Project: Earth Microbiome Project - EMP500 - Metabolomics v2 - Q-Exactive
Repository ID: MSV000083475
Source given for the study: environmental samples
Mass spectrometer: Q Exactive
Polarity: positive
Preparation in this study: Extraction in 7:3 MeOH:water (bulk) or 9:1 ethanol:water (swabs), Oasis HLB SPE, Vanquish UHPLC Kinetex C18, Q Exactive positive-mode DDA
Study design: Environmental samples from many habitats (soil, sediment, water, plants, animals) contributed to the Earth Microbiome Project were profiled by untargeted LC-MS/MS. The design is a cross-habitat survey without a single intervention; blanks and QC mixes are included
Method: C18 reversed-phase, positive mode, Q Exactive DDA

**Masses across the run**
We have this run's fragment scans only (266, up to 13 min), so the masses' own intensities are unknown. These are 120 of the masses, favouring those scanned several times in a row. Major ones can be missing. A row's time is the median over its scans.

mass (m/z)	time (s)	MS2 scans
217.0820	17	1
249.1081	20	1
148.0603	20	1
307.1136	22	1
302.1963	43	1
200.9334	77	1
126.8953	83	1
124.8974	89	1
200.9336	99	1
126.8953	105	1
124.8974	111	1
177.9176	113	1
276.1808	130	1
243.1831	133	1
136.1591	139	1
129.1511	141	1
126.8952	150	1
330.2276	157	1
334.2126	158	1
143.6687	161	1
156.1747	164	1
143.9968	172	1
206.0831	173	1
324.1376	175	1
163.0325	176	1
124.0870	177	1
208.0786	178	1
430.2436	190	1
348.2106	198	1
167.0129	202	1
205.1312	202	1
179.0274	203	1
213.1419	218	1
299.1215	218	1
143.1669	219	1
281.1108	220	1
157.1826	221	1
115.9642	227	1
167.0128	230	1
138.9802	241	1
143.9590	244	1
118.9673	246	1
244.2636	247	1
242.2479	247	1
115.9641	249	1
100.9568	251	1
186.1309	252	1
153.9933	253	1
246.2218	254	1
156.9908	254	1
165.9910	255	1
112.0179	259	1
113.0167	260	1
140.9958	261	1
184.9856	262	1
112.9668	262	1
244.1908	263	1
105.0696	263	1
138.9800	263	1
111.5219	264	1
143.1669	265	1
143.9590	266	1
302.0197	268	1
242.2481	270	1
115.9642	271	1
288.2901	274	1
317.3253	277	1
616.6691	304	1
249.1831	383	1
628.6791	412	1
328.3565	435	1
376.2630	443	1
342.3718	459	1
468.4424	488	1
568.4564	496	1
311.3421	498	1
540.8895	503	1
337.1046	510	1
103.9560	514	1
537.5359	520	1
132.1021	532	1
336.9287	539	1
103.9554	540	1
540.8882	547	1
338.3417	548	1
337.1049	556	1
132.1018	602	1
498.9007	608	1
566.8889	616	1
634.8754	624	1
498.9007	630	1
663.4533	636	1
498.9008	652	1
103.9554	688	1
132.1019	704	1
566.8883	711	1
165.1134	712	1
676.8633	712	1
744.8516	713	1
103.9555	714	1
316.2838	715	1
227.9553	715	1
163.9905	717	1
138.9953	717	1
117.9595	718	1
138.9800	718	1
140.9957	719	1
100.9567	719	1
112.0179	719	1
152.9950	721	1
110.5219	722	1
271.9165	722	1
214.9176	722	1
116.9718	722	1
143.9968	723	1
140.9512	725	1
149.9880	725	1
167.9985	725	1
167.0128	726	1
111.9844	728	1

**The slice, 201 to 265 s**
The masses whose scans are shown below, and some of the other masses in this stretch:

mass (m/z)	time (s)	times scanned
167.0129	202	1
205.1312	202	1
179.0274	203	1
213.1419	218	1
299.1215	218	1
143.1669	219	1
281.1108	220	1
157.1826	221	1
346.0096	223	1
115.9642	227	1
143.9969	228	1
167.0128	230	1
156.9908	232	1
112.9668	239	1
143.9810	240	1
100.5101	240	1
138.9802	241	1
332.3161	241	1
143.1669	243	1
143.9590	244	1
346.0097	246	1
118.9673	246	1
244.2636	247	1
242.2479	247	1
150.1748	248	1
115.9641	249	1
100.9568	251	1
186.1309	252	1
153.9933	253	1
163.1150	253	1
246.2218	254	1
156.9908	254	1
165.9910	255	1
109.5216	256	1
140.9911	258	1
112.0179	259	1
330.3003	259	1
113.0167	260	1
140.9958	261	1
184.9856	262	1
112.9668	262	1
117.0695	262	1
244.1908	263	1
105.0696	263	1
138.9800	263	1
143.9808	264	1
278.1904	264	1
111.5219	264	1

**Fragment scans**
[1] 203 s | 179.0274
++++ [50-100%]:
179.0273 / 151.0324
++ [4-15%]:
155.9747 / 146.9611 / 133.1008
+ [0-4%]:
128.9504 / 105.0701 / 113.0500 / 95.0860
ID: Neutral losses: CO to 151.0324. Ranked ion formulas (unconfirmed): C8H7N2OS+ 0.11. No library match.

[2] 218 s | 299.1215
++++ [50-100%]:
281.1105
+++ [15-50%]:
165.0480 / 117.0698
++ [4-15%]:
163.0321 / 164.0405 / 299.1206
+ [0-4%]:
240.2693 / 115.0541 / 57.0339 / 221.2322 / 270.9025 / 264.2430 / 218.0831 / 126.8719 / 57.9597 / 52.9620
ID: [M+H]+ of C17H18N2OS; best candidate, uncertain: Cc1ccc2nc(SCC(C)(O)c3ccccc3)[nH]c2c1. Estimated probability 0.61. Class: Benzimidazoles.
Fragment ions:
117.0698 = C9H9+ (C8H10N2OS lost)
163.0321 = C8H7N2S+ (C9H12O lost)
165.0480 = C8H9N2S+ (C9H10O lost)
281.1105 = C17H17N2S+ (H2O lost)
299.1206 = C17H19N2OS+ precursor
Ranked candidates for C17H18N2OS [M+H]+:
61% Cc1ccc2nc(SCC(C)(O)c3ccccc3)[nH]c2c1
39% none of these

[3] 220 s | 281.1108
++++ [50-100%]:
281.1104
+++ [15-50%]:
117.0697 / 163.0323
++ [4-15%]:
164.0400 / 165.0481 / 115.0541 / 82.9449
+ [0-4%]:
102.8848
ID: Elutes with scan 2, and together they fit one molecule, C17H18N2OS, as [M+H]+ there and [M+H-H2O]+ here. That would make the ion C17H17N2S+.
Fragment ions:
115.0541 = C9H7+ (C8H10N2S lost)
117.0697 = C9H9+ (C8H8N2S lost)
163.0323 = C8H7N2S+ (C9H10 lost)
164.0400 = C8H8N2S+•
165.0481 = C8H9N2S+ (C9H8 lost)
281.1104 = C17H17N2S+ precursor

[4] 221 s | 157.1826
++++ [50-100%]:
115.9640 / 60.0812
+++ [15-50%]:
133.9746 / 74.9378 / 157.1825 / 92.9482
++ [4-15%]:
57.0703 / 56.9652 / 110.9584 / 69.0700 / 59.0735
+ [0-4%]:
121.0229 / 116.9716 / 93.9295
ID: Formula: undetermined. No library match.

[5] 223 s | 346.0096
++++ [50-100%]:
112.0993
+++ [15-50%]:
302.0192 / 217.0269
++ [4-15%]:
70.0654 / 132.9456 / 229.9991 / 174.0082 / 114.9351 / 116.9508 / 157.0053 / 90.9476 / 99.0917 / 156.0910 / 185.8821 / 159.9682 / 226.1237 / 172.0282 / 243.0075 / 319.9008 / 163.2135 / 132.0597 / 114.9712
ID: Neutral losses: CO2 to 302.0192. Fragments with one fitting formula: 99.0917 C5H11N2+, 70.0654 C4H8N+. Formula: undetermined. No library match.

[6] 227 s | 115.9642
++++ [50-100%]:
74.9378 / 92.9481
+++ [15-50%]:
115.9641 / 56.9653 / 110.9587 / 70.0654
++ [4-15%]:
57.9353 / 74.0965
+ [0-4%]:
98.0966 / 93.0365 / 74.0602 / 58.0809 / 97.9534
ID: Likely inorganic or metal-containing ion. Estimated probability 0.80.

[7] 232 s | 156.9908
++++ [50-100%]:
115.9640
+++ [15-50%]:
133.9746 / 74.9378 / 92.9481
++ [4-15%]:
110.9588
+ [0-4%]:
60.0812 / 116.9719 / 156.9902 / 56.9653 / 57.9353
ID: Likely inorganic or metal-containing ion. Estimated probability 0.80.

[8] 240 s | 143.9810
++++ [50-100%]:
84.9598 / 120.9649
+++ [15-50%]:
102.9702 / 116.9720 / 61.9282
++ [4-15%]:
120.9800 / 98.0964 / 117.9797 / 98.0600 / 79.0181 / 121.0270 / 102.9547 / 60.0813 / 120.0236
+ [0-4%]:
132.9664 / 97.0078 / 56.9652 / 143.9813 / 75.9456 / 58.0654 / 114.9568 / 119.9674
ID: Likely inorganic or metal-containing ion. Estimated probability 0.80.

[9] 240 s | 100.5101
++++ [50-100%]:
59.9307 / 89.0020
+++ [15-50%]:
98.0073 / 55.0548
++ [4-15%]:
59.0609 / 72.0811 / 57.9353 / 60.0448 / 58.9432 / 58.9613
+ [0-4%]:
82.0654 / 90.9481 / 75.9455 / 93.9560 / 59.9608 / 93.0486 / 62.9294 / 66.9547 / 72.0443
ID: Formula: undetermined. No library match.

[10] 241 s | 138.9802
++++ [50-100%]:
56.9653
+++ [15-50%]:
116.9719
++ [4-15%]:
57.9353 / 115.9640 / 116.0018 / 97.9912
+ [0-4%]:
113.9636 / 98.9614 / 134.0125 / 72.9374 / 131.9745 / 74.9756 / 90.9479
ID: Likely inorganic or metal-containing ion. Estimated probability 0.80.

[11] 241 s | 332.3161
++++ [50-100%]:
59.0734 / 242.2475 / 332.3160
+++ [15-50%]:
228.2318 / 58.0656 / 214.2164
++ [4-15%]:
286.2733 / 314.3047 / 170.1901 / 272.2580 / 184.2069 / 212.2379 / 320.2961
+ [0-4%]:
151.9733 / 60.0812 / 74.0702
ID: Best ion formula, uncertain: C19H42NO3+. Estimated probability 0.84.
Fragment ions:
58.0656 = C3H8N+
170.1901 = C11H24N+ (C8H18O3 lost)
184.2069 = C12H26N+ (C7H16O3 lost)
212.2379 = C14H30N+ (C5H12O3 lost)
214.2164 = C13H28NO+ (C6H14O2 lost)
228.2318 = C14H30NO+ (C5H12O2 lost)
242.2475 = C15H32NO+ (C4H10O2 lost)
272.2580 = C16H34NO2+ (C3H8O lost)
286.2733 = C17H36NO2+ (C2H6O lost)
314.3047 = C19H40NO2+ (H2O lost)
332.3160 = C19H42NO3+ precursor

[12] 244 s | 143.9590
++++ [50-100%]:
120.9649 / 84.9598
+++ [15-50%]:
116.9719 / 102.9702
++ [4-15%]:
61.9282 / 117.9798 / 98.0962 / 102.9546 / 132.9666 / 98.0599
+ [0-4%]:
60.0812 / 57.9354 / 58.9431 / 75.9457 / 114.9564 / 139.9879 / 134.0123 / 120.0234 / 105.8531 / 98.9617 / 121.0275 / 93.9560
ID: Likely inorganic or metal-containing ion. Estimated probability 0.80.

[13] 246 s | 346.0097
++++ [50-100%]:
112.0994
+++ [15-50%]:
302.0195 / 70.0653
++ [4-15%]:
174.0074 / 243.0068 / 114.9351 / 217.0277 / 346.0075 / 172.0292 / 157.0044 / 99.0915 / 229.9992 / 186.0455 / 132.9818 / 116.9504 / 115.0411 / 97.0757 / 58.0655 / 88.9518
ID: Neutral losses: CO2 to 302.0195. Fragments with one fitting formula: 99.0915 C5H11N2+, 70.0653 C4H8N+. Often a marker: 70.0653 (proline immonium); isomers are possible. Formula: undetermined. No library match.

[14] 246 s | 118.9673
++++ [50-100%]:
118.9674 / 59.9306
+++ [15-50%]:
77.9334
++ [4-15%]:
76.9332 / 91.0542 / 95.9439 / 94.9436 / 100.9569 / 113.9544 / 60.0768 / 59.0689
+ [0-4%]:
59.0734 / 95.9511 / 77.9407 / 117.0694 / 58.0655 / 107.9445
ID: Likely inorganic or metal-containing ion. Estimated probability 0.80.

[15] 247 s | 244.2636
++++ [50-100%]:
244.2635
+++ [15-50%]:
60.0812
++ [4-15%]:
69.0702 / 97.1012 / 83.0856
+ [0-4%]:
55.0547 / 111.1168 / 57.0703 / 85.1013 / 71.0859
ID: The ion is C15H34NO+. Estimated probability 1.00.
Fragment ions:
55.0547 = C4H7+
57.0703 = C4H9+ (C11H25NO lost)
60.0812 = C3H10N+ (C12H24O lost)
69.0702 = C5H9+
71.0859 = C5H11+ (C10H23NO lost)
83.0856 = C6H11+
85.1013 = C6H13+ (C9H21NO lost)
97.1012 = C7H13+
111.1168 = C8H15+
244.2635 = C15H34NO+ precursor

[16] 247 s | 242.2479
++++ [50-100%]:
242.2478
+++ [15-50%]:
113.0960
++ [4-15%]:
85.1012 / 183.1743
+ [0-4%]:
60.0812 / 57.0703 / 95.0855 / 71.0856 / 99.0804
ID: The ion is C15H32NO+. Estimated probability 0.99.
Fragment ions:
57.0703 = C4H9+ (C11H23NO lost)
60.0812 = C3H10N+ (C12H22O lost)
71.0856 = C5H11+ (C10H21NO lost)
85.1012 = C6H13+ (C9H19NO lost)
95.0855 = C7H11+
99.0804 = C6H11O+ (C9H21N lost)
113.0960 = C7H13O+ (C8H19N lost)
183.1743 = C12H23O+ (C3H9N lost)
242.2478 = C15H32NO+ precursor
Ranked candidates for C15H32NO [M]+:
11% CCCCCCC(=O)CCCCC[N+](C)(C)C (in silico)
89% none of these

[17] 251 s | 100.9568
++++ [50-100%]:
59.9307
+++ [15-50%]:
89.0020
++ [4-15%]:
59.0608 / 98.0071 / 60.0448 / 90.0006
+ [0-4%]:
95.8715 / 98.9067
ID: Likely inorganic or metal-containing ion. Estimated probability 0.80.

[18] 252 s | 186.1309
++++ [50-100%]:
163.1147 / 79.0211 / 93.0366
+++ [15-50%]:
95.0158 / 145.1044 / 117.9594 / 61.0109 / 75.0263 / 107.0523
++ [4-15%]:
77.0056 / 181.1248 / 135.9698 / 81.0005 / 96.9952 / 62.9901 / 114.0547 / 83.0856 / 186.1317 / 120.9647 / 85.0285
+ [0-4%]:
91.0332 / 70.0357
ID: Fragments with one fitting formula: 83.0856 C6H11+. Formula: undetermined. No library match.

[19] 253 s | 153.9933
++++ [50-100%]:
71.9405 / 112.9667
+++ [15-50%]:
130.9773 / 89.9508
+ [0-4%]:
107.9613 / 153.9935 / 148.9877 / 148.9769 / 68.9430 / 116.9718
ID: Likely inorganic or metal-containing ion. Estimated probability 0.80.

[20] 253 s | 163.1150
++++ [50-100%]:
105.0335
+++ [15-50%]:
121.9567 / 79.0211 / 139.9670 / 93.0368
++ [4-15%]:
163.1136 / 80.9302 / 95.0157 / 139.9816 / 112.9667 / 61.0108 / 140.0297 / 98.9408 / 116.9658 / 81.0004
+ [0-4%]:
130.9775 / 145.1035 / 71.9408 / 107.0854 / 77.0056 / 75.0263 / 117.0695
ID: Best ion formula, uncertain: C8H19OS+. The call may need more than this one scan. Some main peaks are unassigned, so the spectrum may be mixed.

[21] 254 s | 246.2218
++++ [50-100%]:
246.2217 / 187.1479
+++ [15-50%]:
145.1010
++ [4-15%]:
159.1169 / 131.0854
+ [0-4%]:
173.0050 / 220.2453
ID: The ion is C17H28N+. Estimated probability 0.99.
Fragment ions:
131.0854 = C10H11+ (C7H17N lost)
145.1010 = C11H13+ (C6H15N lost)
159.1169 = C12H15+ (C5H13N lost)
187.1479 = C14H19+ (C3H9N lost)
246.2217 = C17H28N+ precursor

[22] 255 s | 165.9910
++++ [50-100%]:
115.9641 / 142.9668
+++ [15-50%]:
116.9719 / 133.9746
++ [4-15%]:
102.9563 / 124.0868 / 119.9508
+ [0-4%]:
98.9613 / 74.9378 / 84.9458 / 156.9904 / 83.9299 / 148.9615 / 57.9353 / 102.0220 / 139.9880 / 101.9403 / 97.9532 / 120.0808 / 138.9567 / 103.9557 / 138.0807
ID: Likely inorganic or metal-containing ion. Estimated probability 0.80.

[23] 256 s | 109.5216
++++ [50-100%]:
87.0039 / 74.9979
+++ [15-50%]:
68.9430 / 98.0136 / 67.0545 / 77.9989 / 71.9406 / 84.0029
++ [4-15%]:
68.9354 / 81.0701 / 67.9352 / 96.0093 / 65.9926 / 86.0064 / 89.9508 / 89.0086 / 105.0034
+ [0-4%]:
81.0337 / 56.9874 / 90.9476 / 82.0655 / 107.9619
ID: Formula: undetermined. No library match.

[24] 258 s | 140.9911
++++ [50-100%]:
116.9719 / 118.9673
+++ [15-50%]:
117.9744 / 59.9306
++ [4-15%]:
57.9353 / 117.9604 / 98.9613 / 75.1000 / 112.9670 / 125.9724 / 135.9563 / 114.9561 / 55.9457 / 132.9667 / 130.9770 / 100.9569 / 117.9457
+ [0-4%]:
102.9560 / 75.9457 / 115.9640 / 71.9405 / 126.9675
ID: Likely inorganic or metal-containing ion. Estimated probability 0.80.

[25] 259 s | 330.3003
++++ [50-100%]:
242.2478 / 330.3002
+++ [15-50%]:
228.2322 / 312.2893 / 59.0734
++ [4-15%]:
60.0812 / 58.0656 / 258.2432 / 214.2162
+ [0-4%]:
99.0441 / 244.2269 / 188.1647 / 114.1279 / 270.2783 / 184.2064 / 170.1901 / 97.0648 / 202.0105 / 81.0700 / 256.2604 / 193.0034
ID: The ion is C19H40NO3+. Estimated probability 0.98.
Fragment ions:
58.0656 = C3H8N+
60.0812 = C3H10N+
214.2162 = C13H28NO+ (C6H12O2 lost)
228.2322 = C14H30NO+ (C5H10O2 lost)
242.2478 = C15H32NO+ (C4H8O2 lost)
258.2432 = C15H32NO2+ (C4H8O lost)
312.2893 = C19H38NO2+ (H2O lost)
330.3002 = C19H40NO3+ precursor

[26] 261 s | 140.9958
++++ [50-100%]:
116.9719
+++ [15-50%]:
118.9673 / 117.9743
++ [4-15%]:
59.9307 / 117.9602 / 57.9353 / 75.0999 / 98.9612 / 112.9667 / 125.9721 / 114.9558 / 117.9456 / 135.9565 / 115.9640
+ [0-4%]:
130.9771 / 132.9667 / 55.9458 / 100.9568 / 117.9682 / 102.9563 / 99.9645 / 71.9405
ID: Likely inorganic or metal-containing ion. Estimated probability 0.80.

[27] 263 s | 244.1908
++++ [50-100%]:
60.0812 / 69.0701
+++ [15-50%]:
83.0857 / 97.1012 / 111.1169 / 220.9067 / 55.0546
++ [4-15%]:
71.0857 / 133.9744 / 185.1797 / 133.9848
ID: Best ion formula, uncertain: C13H26NO3+. Another ion of the same compound would help confirm this. Estimated probability 0.88.
Fragment ions:
55.0546 = C4H7+ (C9H19NO3 lost)
60.0812 = C3H10N+ (C10H16O3 lost)
69.0701 = C5H9+ (C8H17NO3 lost)
71.0857 = C5H11+ (C8H15NO3 lost)
83.0857 = C6H11+ (C7H15NO3 lost)
97.1012 = C7H13+ (C6H13NO3 lost)
111.1169 = C8H15+ (C5H11NO3 lost)

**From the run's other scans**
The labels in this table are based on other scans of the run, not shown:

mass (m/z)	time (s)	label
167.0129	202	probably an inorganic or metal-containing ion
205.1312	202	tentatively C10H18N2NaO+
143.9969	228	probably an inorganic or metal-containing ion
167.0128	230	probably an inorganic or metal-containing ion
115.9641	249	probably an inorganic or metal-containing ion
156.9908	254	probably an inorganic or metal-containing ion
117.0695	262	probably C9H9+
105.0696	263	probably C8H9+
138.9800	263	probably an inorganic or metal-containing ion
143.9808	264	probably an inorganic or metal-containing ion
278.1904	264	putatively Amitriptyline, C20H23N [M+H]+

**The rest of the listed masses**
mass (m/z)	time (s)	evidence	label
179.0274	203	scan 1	unknown
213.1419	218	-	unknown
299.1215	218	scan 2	tentatively Cc1ccc2nc(SCC(C)(O)c3ccccc3)[nH]c2c1, C17H18N2OS [M+H]+
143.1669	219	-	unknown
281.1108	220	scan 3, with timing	probably [M+H-H2O]+ of the molecule that gives 299.1215 (tentatively Cc1ccc2nc(SCC(C)(O)c3ccccc3)[nH]c2c1)
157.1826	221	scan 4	unknown
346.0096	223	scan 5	unknown
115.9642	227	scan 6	probably an inorganic or metal-containing ion
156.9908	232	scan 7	probably an inorganic or metal-containing ion
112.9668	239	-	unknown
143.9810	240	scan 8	probably an inorganic or metal-containing ion
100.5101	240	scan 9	unknown
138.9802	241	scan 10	probably an inorganic or metal-containing ion
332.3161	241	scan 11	tentatively C19H42NO3+
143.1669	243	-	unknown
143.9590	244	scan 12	probably an inorganic or metal-containing ion
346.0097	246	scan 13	unknown
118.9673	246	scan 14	probably an inorganic or metal-containing ion
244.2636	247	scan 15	C15H34NO+
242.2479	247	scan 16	C15H32NO+
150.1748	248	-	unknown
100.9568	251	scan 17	probably an inorganic or metal-containing ion
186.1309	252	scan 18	unknown
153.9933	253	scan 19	probably an inorganic or metal-containing ion
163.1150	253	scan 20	tentatively C8H19OS+ (the spectrum may be mixed)
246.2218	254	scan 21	C17H28N+
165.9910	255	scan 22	probably an inorganic or metal-containing ion
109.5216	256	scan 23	unknown
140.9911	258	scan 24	probably an inorganic or metal-containing ion
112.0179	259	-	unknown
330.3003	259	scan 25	C19H40NO3+
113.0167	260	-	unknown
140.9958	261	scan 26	probably an inorganic or metal-containing ion
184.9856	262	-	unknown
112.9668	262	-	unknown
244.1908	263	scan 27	tentatively C13H26NO3+
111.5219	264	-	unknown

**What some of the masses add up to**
- At 218 s, 2 masses probably come from one molecule, tentatively Cc1ccc2nc(SCC(C)(O)c3ccccc3)[nH]c2c1 (C17H18N2OS): 299.1215 [M+H]+ and 281.1108 [M+H-H2O]+.